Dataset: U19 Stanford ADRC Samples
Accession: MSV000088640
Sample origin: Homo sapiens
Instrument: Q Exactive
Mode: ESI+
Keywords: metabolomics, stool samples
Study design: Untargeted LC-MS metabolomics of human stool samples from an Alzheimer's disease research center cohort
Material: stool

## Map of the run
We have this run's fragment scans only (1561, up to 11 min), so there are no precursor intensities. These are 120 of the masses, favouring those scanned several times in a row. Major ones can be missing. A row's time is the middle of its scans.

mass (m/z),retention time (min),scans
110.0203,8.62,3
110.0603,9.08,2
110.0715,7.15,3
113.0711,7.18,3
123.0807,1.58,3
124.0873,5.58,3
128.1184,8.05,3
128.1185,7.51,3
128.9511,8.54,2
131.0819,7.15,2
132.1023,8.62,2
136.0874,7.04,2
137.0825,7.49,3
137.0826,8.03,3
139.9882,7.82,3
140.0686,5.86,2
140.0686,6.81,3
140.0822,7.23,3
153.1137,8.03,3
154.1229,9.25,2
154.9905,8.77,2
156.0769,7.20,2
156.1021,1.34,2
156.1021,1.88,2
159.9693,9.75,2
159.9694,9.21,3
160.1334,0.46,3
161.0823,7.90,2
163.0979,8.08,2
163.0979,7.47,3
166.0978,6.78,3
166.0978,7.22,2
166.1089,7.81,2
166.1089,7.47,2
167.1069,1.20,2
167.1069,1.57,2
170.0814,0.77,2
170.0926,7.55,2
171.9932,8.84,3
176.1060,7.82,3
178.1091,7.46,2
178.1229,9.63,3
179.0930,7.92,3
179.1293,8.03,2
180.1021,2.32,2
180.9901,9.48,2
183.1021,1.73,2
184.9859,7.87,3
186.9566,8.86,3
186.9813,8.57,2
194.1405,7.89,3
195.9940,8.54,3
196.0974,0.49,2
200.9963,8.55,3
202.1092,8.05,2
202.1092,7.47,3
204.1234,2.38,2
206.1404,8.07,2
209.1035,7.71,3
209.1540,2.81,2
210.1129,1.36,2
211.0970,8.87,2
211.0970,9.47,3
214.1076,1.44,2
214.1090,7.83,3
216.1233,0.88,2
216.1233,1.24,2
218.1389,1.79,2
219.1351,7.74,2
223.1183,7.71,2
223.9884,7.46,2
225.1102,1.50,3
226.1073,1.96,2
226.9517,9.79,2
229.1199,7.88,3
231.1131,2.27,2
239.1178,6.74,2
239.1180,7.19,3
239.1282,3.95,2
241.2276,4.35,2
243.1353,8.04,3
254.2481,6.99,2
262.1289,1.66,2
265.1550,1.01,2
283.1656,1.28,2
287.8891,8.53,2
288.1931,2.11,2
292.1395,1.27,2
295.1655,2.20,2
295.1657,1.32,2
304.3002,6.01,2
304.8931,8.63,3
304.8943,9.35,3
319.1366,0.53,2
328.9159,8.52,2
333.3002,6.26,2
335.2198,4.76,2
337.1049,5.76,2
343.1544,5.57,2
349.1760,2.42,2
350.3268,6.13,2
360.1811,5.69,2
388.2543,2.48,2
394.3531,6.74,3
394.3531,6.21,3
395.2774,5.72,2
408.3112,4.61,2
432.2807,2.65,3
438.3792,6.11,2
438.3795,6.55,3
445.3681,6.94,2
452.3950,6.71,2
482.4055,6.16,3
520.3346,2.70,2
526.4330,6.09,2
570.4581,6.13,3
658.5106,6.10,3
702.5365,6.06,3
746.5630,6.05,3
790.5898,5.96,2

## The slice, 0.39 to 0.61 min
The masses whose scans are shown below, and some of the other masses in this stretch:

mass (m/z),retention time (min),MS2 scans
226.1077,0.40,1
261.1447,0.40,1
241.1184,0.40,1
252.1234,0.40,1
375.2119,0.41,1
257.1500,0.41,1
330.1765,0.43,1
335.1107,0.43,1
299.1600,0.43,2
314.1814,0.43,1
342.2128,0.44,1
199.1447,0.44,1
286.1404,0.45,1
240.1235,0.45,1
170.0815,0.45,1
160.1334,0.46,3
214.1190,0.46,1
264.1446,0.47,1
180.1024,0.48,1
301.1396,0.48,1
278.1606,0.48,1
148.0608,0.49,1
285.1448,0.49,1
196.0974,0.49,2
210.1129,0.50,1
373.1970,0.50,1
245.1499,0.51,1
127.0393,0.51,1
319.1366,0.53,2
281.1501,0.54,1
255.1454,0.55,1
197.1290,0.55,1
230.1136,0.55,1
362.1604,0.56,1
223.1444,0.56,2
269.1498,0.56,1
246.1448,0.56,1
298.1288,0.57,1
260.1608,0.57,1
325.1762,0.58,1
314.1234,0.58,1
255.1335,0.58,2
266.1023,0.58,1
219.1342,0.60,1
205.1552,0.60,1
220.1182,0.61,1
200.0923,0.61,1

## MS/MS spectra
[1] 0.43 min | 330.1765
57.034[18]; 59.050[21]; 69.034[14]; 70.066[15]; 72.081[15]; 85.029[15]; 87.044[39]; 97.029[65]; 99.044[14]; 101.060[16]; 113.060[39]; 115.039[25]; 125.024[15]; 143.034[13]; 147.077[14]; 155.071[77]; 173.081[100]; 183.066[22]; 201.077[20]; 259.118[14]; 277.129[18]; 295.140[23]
Likely formula C12H24O9 ([M+NH4]+, ion C12H28NO9+).
Peak assignments:
- 57.034: C3H5O+
- 59.050: C3H7O+
- 69.034: C4H5O+
- 85.029: C4H5O2+
- 87.044: C4H7O2+
- 97.029: C5H5O2+
- 99.044: C5H7O2+
- 101.060: C5H9O2+
- 113.060: C6H9O2+
- 115.039: C5H7O3+
- 125.024: C6H5O3+
- 143.034: C6H7O4+
- 155.071: C8H11O3+
- 173.081: C8H13O4+
- 183.066: C9H11O4+
- 201.077: C9H13O5+
- 259.118: C12H19O6+
- 277.129: C12H21O7+ loss of 2 H2O + NH3
- 295.140: C12H23O8+ loss of H2O + NH3

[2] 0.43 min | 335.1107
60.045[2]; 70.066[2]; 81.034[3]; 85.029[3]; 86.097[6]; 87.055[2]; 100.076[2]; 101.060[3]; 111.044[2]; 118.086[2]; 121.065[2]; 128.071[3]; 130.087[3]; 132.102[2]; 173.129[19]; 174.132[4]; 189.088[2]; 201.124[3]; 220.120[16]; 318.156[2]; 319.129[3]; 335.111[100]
By mass alone: 173.129 C8H17N2O2+, 132.102 C6H14NO2+, 130.087 C6H12NO2+, 128.071 C6H10NO2+, 121.065 C8H9O+, 118.086 C5H12NO2+, 111.044 C6H7O2+, 101.060 C5H9O2+, 100.076 C5H10NO+, 87.055 C3H7N2O+, 86.097 C5H12N+, 85.029 C4H5O2+, 81.034 C5H5O+, 70.066 C4H8N+, 60.045 C2H6NO+.

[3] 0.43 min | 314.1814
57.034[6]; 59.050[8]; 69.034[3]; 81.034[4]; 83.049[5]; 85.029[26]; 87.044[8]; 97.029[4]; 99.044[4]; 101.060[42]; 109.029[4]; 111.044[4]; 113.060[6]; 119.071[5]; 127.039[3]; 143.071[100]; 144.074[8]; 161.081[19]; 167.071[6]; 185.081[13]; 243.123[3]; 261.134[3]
Likely formula C12H24O8 ([M+NH4]+, ion C12H28NO8+).
Peak assignments:
- 57.034: C3H5O+
- 59.050: C3H7O+
- 81.034: C5H5O+
- 83.049: C5H7O+
- 85.029: C4H5O2+
- 87.044: C4H7O2+
- 101.060: C5H9O2+
- 111.044: C6H7O2+
- 113.060: C6H9O2+
- 119.071: C5H11O3+
- 143.071: C7H11O3+
- 161.081: C7H13O4+
- 167.071: C9H11O3+
- 185.081: C9H13O4+

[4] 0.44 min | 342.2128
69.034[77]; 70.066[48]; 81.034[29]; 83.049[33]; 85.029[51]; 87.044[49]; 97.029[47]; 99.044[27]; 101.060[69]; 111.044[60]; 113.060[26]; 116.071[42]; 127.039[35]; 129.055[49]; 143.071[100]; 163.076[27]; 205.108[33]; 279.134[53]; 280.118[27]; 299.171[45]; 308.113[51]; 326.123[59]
Formula candidates: C14H32NO8+, score 0.50. By mass alone: 129.055 C6H9O3+, 127.039 C6H7O3+, 116.071 C5H10NO2+, 113.060 C6H9O2+, 111.044 C6H7O2+, 101.060 C5H9O2+, 99.044 C5H7O2+, 97.029 C5H5O2+, 87.044 C4H7O2+, 85.029 C4H5O2+, 83.049 C5H7O+, 81.034 C5H5O+, 70.066 C4H8N+, 69.034 C4H5O+.

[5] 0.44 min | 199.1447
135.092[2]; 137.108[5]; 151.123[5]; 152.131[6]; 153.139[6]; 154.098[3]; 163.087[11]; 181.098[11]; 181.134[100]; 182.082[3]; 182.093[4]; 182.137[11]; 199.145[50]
Likely formula C10H18N2O2 ([M+H]+, ion C10H19N2O2+).
Peak assignments:
- 137.108: C8H13N2+ loss of C2H6O2
- 151.123: C9H15N2+ loss of CH4O2
- 153.139: C9H17N2+ loss of CH2O2
- 181.134: C10H17N2O+ loss of H2O
- 199.145: C10H19N2O2+ precursor

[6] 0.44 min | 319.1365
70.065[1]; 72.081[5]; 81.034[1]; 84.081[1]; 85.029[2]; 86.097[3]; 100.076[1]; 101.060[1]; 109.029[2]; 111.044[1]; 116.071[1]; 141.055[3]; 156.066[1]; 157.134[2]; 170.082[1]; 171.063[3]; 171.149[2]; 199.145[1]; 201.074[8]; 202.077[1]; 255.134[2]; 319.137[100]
By mass alone: 171.149 C9H19N2O+, 170.082 C8H12NO3+, 157.134 C8H17N2O+, 156.066 C7H10NO3+, 141.055 C7H9O3+, 116.071 C5H10NO2+, 111.044 C6H7O2+, 109.029 C6H5O2+, 101.060 C5H9O2+, 100.076 C5H10NO+, 86.097 C5H12N+, 85.029 C4H5O2+, 84.081 C5H10N+, 81.034 C5H5O+, 72.081 C4H10N+, 70.065 C4H8N+.

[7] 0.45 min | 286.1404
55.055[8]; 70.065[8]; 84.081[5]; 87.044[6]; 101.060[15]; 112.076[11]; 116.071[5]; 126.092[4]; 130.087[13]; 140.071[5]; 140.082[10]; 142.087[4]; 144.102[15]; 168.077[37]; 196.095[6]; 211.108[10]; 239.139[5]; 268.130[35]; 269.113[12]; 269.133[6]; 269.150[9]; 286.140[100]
The ion is C12H20N3O5+.
Peak assignments:
- 55.055: C4H7+
- 70.065: C4H8N+
- 84.081: C5H10N+
- 87.044: C4H7O2+
- 101.060: C5H9O2+
- 112.076: C6H10NO+
- 116.071: C5H10NO2+
- 126.092: C7H12NO+
- 130.087: C6H12NO2+
- 140.071: C7H10NO2+
- 140.082: C6H10N3O+
- 142.087: C7H12NO2+
- 144.102: C7H14NO2+
- 168.077: C7H10N3O2+
- 211.108: C10H15N2O3+ loss of C2H5NO2
- 268.130: C12H18N3O4+ loss of H2O
- 269.113: C12H17N2O5+ loss of NH3
- 286.140: C12H20N3O5+ precursor

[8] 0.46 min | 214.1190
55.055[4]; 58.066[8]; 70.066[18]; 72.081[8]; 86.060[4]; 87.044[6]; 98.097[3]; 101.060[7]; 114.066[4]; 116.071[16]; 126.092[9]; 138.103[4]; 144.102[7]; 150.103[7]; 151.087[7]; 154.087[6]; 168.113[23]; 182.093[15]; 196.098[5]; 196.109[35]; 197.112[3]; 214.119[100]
Likely formula C9H15N3O3 ([M+H]+, ion C9H16N3O3+).
Ranked candidates for C9H15N3O3 [M+H]+:
- 8% CC(C)C(NC(=O)C=CC(=N)N)C(=O)O (in silico)
- 3% CC(CO)NC(Cc1cnc[nH]1)C(=O)O
- 89% not listed
Peak assignments:
- 55.055: C4H7+
- 58.066: C3H8N+
- 70.066: C4H8N+
- 72.081: C4H10N+
- 86.060: C4H8NO+
- 87.044: C4H7O2+
- 98.097: C6H12N+
- 101.060: C5H9O2+
- 114.066: C4H8N3O+
- 116.071: C5H10NO2+ loss of C4H6N2O
- 126.092: C7H12NO+ loss of C2H4N2O2
- 138.103: C7H12N3+ loss of C2H4O3
- 144.102: C7H14NO2+ loss of C2H2N2O
- 150.103: C8H12N3+ loss of CH2O2 + H2O
- 151.087: C8H11N2O+ loss of CH5NO2
- 154.087: C8H12NO2+ loss of CH4N2O
- 168.113: C8H14N3O+ loss of CH2O2
- 182.093: C8H12N3O2+ loss of CH4O
- 196.109: C9H14N3O2+ loss of H2O
- 214.119: C9H16N3O3+ precursor

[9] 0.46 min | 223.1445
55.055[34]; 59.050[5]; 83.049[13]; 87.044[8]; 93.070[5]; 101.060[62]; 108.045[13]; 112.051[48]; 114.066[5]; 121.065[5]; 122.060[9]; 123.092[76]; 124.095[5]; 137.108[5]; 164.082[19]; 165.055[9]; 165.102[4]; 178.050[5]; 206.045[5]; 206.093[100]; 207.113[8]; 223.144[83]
The ion is C12H19N2O2+.
Peak assignments:
- 55.055: C4H7+
- 59.050: C3H7O+
- 83.049: C5H7O+
- 87.044: C4H7O2+
- 93.070: C7H9+
- 101.060: C5H9O2+
- 108.045: C6H6NO+
- 121.065: C8H9O+
- 122.060: C7H8NO+
- 123.092: C7H11N2+
- 137.108: C8H13N2+ loss of C4H6O2
- 165.102: C9H13N2O+ loss of C3H6O
- 207.113: C11H15N2O2+ loss of CH4
- 223.144: C12H19N2O2+ precursor

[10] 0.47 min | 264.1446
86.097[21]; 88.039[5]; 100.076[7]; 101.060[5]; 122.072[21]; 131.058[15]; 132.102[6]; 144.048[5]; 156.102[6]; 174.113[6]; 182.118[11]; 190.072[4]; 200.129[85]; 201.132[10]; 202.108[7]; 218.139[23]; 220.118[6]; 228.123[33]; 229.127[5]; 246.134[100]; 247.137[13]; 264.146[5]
Likely formula C11H21NO6 ([M+H]+, ion C11H22NO6+).
Ranked candidates for C11H21NO6 [M+H]+:
- 19% CC(C)CC(NCC(=O)C(O)C(O)CO)C(=O)O
- 11% CC(C)CC(NCC1(O)OCC(O)C1O)C(=O)O (in silico)
- 4% CCC(C)C(NCC(=O)C(O)C(O)CO)C(=O)O
- 66% not listed
Peak assignments:
- 86.097: C5H12N+
- 88.039: C3H6NO2+
- 100.076: C5H10NO+
- 101.060: C5H9O2+
- 132.102: C6H14NO2+
- 156.102: C8H14NO2+
- 174.113: C8H16NO3+ loss of C3H6O3
- 182.118: C10H16NO2+
- 190.072: C7H12NO5+ loss of C4H10O
- 200.129: C10H18NO3+ loss of CH2O2 + H2O
- 202.108: C9H16NO4+ loss of C2H6O2
- 218.139: C10H20NO4+ loss of CH2O2
- 220.118: C9H18NO5+ loss of C2H4O
- 228.123: C11H18NO4+ loss of 2 H2O
- 246.134: C11H20NO5+ loss of H2O
- 264.146: C11H22NO6+ precursor

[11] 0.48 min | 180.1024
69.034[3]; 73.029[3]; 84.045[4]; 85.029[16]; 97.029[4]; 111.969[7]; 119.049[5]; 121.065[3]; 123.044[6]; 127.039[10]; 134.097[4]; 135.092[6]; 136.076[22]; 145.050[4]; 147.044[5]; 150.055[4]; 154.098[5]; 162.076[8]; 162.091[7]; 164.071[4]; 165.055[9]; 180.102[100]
Losses from the precursor: H2O to 162.091, CH2O2 to 134.097. By mass alone: 136.076 C8H10NO+, 135.092 C8H11N2+, 134.097 C9H12N+, 123.044 C7H7O2+, 121.065 C8H9O+, 97.029 C5H5O2+, 85.029 C4H5O2+, 84.045 C4H6NO+, 73.029 C3H5O2+, 69.034 C4H5O+.

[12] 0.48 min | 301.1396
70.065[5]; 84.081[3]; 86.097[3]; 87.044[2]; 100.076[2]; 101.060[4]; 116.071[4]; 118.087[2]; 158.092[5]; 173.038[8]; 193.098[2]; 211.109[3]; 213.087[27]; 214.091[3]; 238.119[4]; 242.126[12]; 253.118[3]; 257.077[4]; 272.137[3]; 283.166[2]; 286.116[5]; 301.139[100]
Likely formula C13H20N2O6 ([M+H]+, ion C13H21N2O6+).
Peak assignments:
- 70.065: C4H8N+
- 84.081: C5H10N+
- 86.097: C5H12N+
- 87.044: C4H7O2+
- 100.076: C5H10NO+
- 101.060: C5H9O2+
- 116.071: C5H10NO2+
- 118.087: C5H12NO2+
- 193.098: C10H13N2O2+
- 211.109: C10H15N2O3+ loss of C3H6O3
- 213.087: C9H13N2O4+ loss of C4H8O2
- 242.126: C11H18N2O4+•
- 253.118: C12H17N2O4+ loss of CH4O2
- 257.077: C10H13N2O6+ loss of C3H8
- 286.116: C12H18N2O6+•
- 301.139: C13H21N2O6+ precursor

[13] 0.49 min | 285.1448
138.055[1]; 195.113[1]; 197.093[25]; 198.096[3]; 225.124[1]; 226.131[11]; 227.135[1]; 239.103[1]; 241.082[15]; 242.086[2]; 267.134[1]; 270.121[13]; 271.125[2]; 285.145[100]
Neutral formula C13H20N2O5 ([M+H]+); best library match Palythene, SMILES CC=CNC1=C(OC)C(=NCC(=O)O)CC(O)(CO)C1. The isomer CCC=NC1=C(OC)C(=NCC(=O)O)CC(O)(CO)C1 fits about as well.
Peak assignments:
- 138.055: C7H8NO2+
- 195.113: C10H15N2O2+ loss of C3H6O3
- 197.093: C9H13N2O3+ loss of C4H8O2
- 226.131: C11H18N2O3+•
- 239.103: C11H15N2O4+ loss of C2H6O
- 241.082: C10H13N2O5+ loss of C3H8
- 267.134: C13H19N2O4+ loss of H2O
- 270.121: C12H18N2O5+•
- 285.145: C13H21N2O5+ precursor

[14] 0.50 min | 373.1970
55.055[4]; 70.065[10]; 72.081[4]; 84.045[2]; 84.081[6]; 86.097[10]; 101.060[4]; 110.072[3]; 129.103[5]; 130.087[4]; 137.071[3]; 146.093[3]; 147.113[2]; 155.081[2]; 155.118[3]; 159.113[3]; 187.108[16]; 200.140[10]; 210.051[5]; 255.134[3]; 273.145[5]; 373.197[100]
Formula candidates: C17H29N2O7+, score 0.23. By mass alone: 159.113 C7H15N2O2+, 155.118 C8H15N2O+, 155.081 C7H11N2O2+, 147.113 C6H15N2O2+, 146.093 C5H12N3O2+, 137.071 C7H9N2O+, 130.087 C6H12NO2+, 129.103 C6H13N2O+, 110.072 C5H8N3+, 101.060 C5H9O2+, 86.097 C5H12N+, 84.081 C5H10N+, 84.045 C4H6NO+, 72.081 C4H10N+, 70.065 C4H8N+, 55.055 C4H7+.

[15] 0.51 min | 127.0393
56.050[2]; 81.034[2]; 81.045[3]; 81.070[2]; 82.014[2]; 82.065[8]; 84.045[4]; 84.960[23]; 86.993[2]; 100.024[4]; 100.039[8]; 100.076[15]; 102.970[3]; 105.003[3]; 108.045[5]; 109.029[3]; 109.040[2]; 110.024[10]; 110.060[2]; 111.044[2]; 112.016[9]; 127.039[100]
Tentative composition C6H7O3+. The call may need more than this one scan.

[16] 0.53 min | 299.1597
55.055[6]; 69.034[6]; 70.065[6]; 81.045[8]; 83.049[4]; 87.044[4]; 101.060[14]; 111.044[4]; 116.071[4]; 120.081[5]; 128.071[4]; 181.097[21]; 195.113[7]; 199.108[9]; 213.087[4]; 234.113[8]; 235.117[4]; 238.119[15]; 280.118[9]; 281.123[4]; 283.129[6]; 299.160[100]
Tentative composition C14H23N2O5+. This ion alone may not settle the call.
Peak assignments:
- 55.055: C4H7+
- 69.034: C4H5O+
- 70.065: C4H8N+
- 81.045: C4H5N2+
- 83.049: C5H7O+
- 87.044: C4H7O2+
- 101.060: C5H9O2+
- 111.044: C6H7O2+
- 116.071: C5H10NO2+
- 120.081: C8H10N+
- 128.071: C6H10NO2+
- 181.097: C9H13N2O2+
- 195.113: C10H15N2O2+
- 199.108: C9H15N2O3+
- 213.087: C9H13N2O4+ loss of C5H10O
- 234.113: C13H16NO3+
- 283.129: C13H19N2O5+ loss of CH4
- 299.160: C14H23N2O5+ precursor

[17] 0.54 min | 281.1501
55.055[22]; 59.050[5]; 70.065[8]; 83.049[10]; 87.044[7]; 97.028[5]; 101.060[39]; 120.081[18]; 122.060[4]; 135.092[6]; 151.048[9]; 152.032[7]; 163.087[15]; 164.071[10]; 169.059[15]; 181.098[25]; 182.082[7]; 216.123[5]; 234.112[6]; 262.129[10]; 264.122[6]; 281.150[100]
Likely formula C14H20N2O4 ([M+H]+, ion C14H21N2O4+). This scan alone may not settle the call.
Ranked candidates for C14H20N2O4 [M+H]+:
- 13% Val-Tyr, CC(C)C(N)C(=O)NC(Cc1ccc(O)cc1)C(=O)O
- 6% Tyrosyl-Valine, CC(C)C(NC(=O)C(N)Cc1ccc(O)cc1)C(=O)O
- 81% not listed
Peak assignments:
- 55.055: C4H7+
- 59.050: C3H7O+
- 70.065: C4H8N+
- 83.049: C5H7O+
- 87.044: C4H7O2+
- 97.028: C5H5O2+
- 101.060: C5H9O2+
- 120.081: C8H10N+
- 122.060: C7H8NO+
- 135.092: C8H11N2+
- 163.087: C9H11N2O+
- 164.071: C9H10NO2+
- 181.098: C9H13N2O2+
- 182.082: C9H12NO3+ loss of C5H9NO
- 216.123: C10H18NO4+ loss of C4H3N
- 234.112: C13H16NO3+ loss of CH5NO
- 281.150: C14H21N2O4+ precursor

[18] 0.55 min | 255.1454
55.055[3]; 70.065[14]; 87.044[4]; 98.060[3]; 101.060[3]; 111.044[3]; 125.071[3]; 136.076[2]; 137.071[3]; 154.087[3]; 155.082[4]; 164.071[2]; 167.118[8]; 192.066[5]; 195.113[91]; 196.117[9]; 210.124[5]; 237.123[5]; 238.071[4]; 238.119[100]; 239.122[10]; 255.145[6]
The ion is C11H19N4O3+.
Peak assignments:
- 70.065: C4H8N+
- 167.118: C9H15N2O+ loss of C2H4N2O2
- 195.113: C10H15N2O2+ loss of CH4N2O
- 210.124: C10H16N3O2+ loss of CH3NO
- 238.119: C11H16N3O3+ loss of NH3
- 255.145: C11H19N4O3+ precursor

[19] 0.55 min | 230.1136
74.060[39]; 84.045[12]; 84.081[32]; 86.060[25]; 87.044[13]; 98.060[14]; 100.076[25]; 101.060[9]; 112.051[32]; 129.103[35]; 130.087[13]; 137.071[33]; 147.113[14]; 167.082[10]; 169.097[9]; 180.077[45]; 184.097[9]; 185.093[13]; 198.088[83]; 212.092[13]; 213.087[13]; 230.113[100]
Likely formula C9H15N3O4 ([M+H]+, ion C9H16N3O4+).
Peak assignments:
- 74.060: C3H8NO+
- 84.045: C4H6NO+
- 84.081: C5H10N+
- 86.060: C4H8NO+
- 87.044: C4H7O2+
- 98.060: C5H8NO+
- 100.076: C5H10NO+
- 101.060: C5H9O2+
- 112.051: C4H6N3O+
- 129.103: C6H13N2O+
- 130.087: C6H12NO2+
- 137.071: C7H9N2O+ loss of C2H7NO3
- 147.113: C6H15N2O2+ loss of C3HNO2
- 167.082: C8H11N2O2+ loss of CH5NO2
- 169.097: C8H13N2O2+ loss of CH3NO2
- 180.077: C8H10N3O2+
- 185.093: C8H13N2O3+ loss of CH3NO
- 198.088: C8H12N3O3+ loss of CH4O
- 213.087: C9H13N2O4+ loss of NH3
- 230.113: C9H16N3O4+ precursor

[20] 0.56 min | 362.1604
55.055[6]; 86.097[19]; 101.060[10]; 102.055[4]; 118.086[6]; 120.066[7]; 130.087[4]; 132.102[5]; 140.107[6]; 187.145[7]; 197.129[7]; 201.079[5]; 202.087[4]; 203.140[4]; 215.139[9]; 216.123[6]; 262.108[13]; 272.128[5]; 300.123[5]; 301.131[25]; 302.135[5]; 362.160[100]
Tentative composition C19H24NO6+.
Peak assignments:
- 55.055: C4H7+
- 86.097: C5H12N+
- 101.060: C5H9O2+
- 102.055: C4H8NO2+
- 118.086: C5H12NO2+
- 120.066: C4H10NO3+
- 130.087: C6H12NO2+
- 132.102: C6H14NO2+
- 140.107: C8H14NO+
- 201.079: C12H11NO2+•
- 202.087: C12H12NO2+
- 216.123: C10H18NO4+
- 262.108: C14H16NO4+
- 272.128: C16H18NO3+ loss of C3H6O3
- 300.123: C17H18NO4+ loss of C2H6O2
- 301.131: C17H19NO4+•
- 362.160: C19H24NO6+ precursor

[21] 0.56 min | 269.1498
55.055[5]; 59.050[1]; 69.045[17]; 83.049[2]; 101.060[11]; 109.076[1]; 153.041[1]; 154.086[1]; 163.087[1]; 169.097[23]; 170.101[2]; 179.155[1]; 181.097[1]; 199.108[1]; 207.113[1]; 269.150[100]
Tentative composition C13H21N2O4+.
Ranked candidates for C13H21N2O4 [M]+:
- 17% O=C(O)CCCCn1cc[n+](CCCCC(=O)O)c1 (in silico)
- 83% not listed
Peak assignments:
- 55.055: C4H7+
- 69.045: C3H5N2+
- 83.049: C5H7O+
- 101.060: C5H9O2+
- 169.097: C8H13N2O2+
- 199.108: C9H15N2O3+ loss of C4H6O
- 207.113: C11H15N2O2+ loss of C2H6O2
- 269.150: C13H21N2O4+ precursor

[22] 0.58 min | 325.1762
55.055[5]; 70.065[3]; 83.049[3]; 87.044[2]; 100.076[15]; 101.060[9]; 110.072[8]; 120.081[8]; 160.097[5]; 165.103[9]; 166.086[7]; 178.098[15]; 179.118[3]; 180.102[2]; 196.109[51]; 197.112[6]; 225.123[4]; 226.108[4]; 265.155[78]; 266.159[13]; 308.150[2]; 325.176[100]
Tentative composition C16H25N2O5+. This scan alone may not settle the call.
Peak assignments:
- 55.055: C4H7+
- 70.065: C4H8N+
- 100.076: C5H10NO+
- 101.060: C5H9O2+
- 120.081: C8H10N+
- 160.097: C7H14NO3+
- 165.103: C9H13N2O+
- 166.086: C9H12NO2+
- 225.123: C11H17N2O3+
- 226.108: C11H16NO4+ loss of C5H9NO
- 265.155: C14H21N2O3+ loss of C2H4O2
- 325.176: C16H25N2O5+ precursor

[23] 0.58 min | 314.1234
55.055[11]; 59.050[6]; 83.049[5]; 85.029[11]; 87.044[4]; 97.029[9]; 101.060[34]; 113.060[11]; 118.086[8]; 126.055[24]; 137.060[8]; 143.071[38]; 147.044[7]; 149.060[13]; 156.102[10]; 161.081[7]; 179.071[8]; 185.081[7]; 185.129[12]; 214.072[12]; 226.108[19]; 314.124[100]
The ion is C14H20NO7+. This scan alone may not settle the call.
Peak assignments:
- 55.055: C4H7+
- 59.050: C3H7O+
- 83.049: C5H7O+
- 85.029: C4H5O2+
- 87.044: C4H7O2+
- 97.029: C5H5O2+
- 101.060: C5H9O2+
- 113.060: C6H9O2+
- 118.086: C5H12NO2+
- 126.055: C6H8NO2+
- 137.060: C8H9O2+
- 143.071: C7H11O3+
- 147.044: C9H7O2+
- 149.060: C9H9O2+
- 156.102: C8H14NO2+
- 161.081: C7H13O4+
- 179.071: C10H11O3+
- 185.081: C9H13O4+
- 214.072: C9H12NO5+
- 226.108: C11H16NO4+ loss of C3H4O3
- 314.124: C14H20NO7+ precursor

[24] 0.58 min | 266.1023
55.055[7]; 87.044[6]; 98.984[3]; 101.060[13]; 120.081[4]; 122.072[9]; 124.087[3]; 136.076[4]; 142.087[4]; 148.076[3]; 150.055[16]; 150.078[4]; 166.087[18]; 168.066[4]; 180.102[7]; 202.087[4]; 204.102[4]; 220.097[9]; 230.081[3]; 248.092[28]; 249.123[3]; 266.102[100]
Likely formula C13H15NO5 ([M+H]+, ion C13H16NO5+).
Peak assignments:
- 55.055: C4H7+
- 87.044: C4H7O2+
- 101.060: C5H9O2+
- 120.081: C8H10N+
- 136.076: C8H10NO+
- 142.087: C7H12NO2+
- 148.076: C9H10NO+
- 150.055: C8H8NO2+
- 166.087: C9H12NO2+
- 168.066: C8H10NO3+ loss of C5H6O2
- 180.102: C10H14NO2+ loss of C3H2O3
- 202.087: C12H12NO2+ loss of CH2O2 + H2O
- 204.102: C12H14NO2+ loss of CH2O3
- 220.097: C12H14NO3+ loss of CH2O2
- 230.081: C13H12NO3+ loss of 2 H2O
- 248.092: C13H14NO4+ loss of H2O
- 266.102: C13H16NO5+ precursor

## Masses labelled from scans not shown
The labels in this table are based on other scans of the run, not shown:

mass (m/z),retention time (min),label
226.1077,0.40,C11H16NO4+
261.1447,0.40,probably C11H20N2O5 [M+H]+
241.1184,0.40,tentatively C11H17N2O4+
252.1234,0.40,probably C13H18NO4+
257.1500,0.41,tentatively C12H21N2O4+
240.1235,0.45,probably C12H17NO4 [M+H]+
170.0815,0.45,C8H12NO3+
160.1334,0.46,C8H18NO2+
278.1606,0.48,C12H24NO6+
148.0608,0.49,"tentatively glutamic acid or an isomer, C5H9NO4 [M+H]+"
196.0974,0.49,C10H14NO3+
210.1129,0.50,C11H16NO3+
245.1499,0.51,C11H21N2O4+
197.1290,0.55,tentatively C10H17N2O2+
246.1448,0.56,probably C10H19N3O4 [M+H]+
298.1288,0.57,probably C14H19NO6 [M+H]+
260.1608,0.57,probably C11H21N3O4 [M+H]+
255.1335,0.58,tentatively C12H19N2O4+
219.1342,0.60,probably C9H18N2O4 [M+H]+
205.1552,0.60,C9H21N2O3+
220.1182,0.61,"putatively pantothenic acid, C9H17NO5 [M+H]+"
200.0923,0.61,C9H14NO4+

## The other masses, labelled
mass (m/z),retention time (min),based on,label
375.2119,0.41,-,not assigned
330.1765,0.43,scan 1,probably C12H24O9 [M+NH4]+
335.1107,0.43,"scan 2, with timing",probably [M+K]+ of the molecule that gives 314.1814 (C12H24O8)
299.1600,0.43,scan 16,tentatively C14H23N2O5+
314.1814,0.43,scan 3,probably C12H24O8 [M+NH4]+
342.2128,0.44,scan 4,not assigned
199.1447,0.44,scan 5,probably C10H18N2O2 [M+H]+
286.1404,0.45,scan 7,C12H20N3O5+
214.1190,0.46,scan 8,probably C9H15N3O3 [M+H]+
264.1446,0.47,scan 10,probably C11H21NO6 [M+H]+
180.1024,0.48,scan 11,not assigned
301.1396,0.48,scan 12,probably C13H20N2O6 [M+H]+
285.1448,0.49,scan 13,"putatively Palythene or an isomer, C13H20N2O5 [M+H]+"
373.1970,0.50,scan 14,not assigned
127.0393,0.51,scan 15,tentatively C6H7O3+
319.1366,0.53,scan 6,not assigned
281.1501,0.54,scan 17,probably C14H20N2O4 [M+H]+
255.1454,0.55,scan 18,C11H19N4O3+
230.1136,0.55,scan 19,probably C9H15N3O4 [M+H]+
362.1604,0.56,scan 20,tentatively C19H24NO6+
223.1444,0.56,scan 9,C12H19N2O2+
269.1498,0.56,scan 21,tentatively C13H21N2O4+
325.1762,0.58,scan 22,tentatively C16H25N2O5+
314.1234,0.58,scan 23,probably C14H20NO7+
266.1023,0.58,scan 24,probably C13H15NO5 [M+H]+

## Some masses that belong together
- At 0.43 min, 2 masses probably come from one molecule, C12H24O8: 314.1814 [M+NH4]+ and 335.1107 [M+K]+.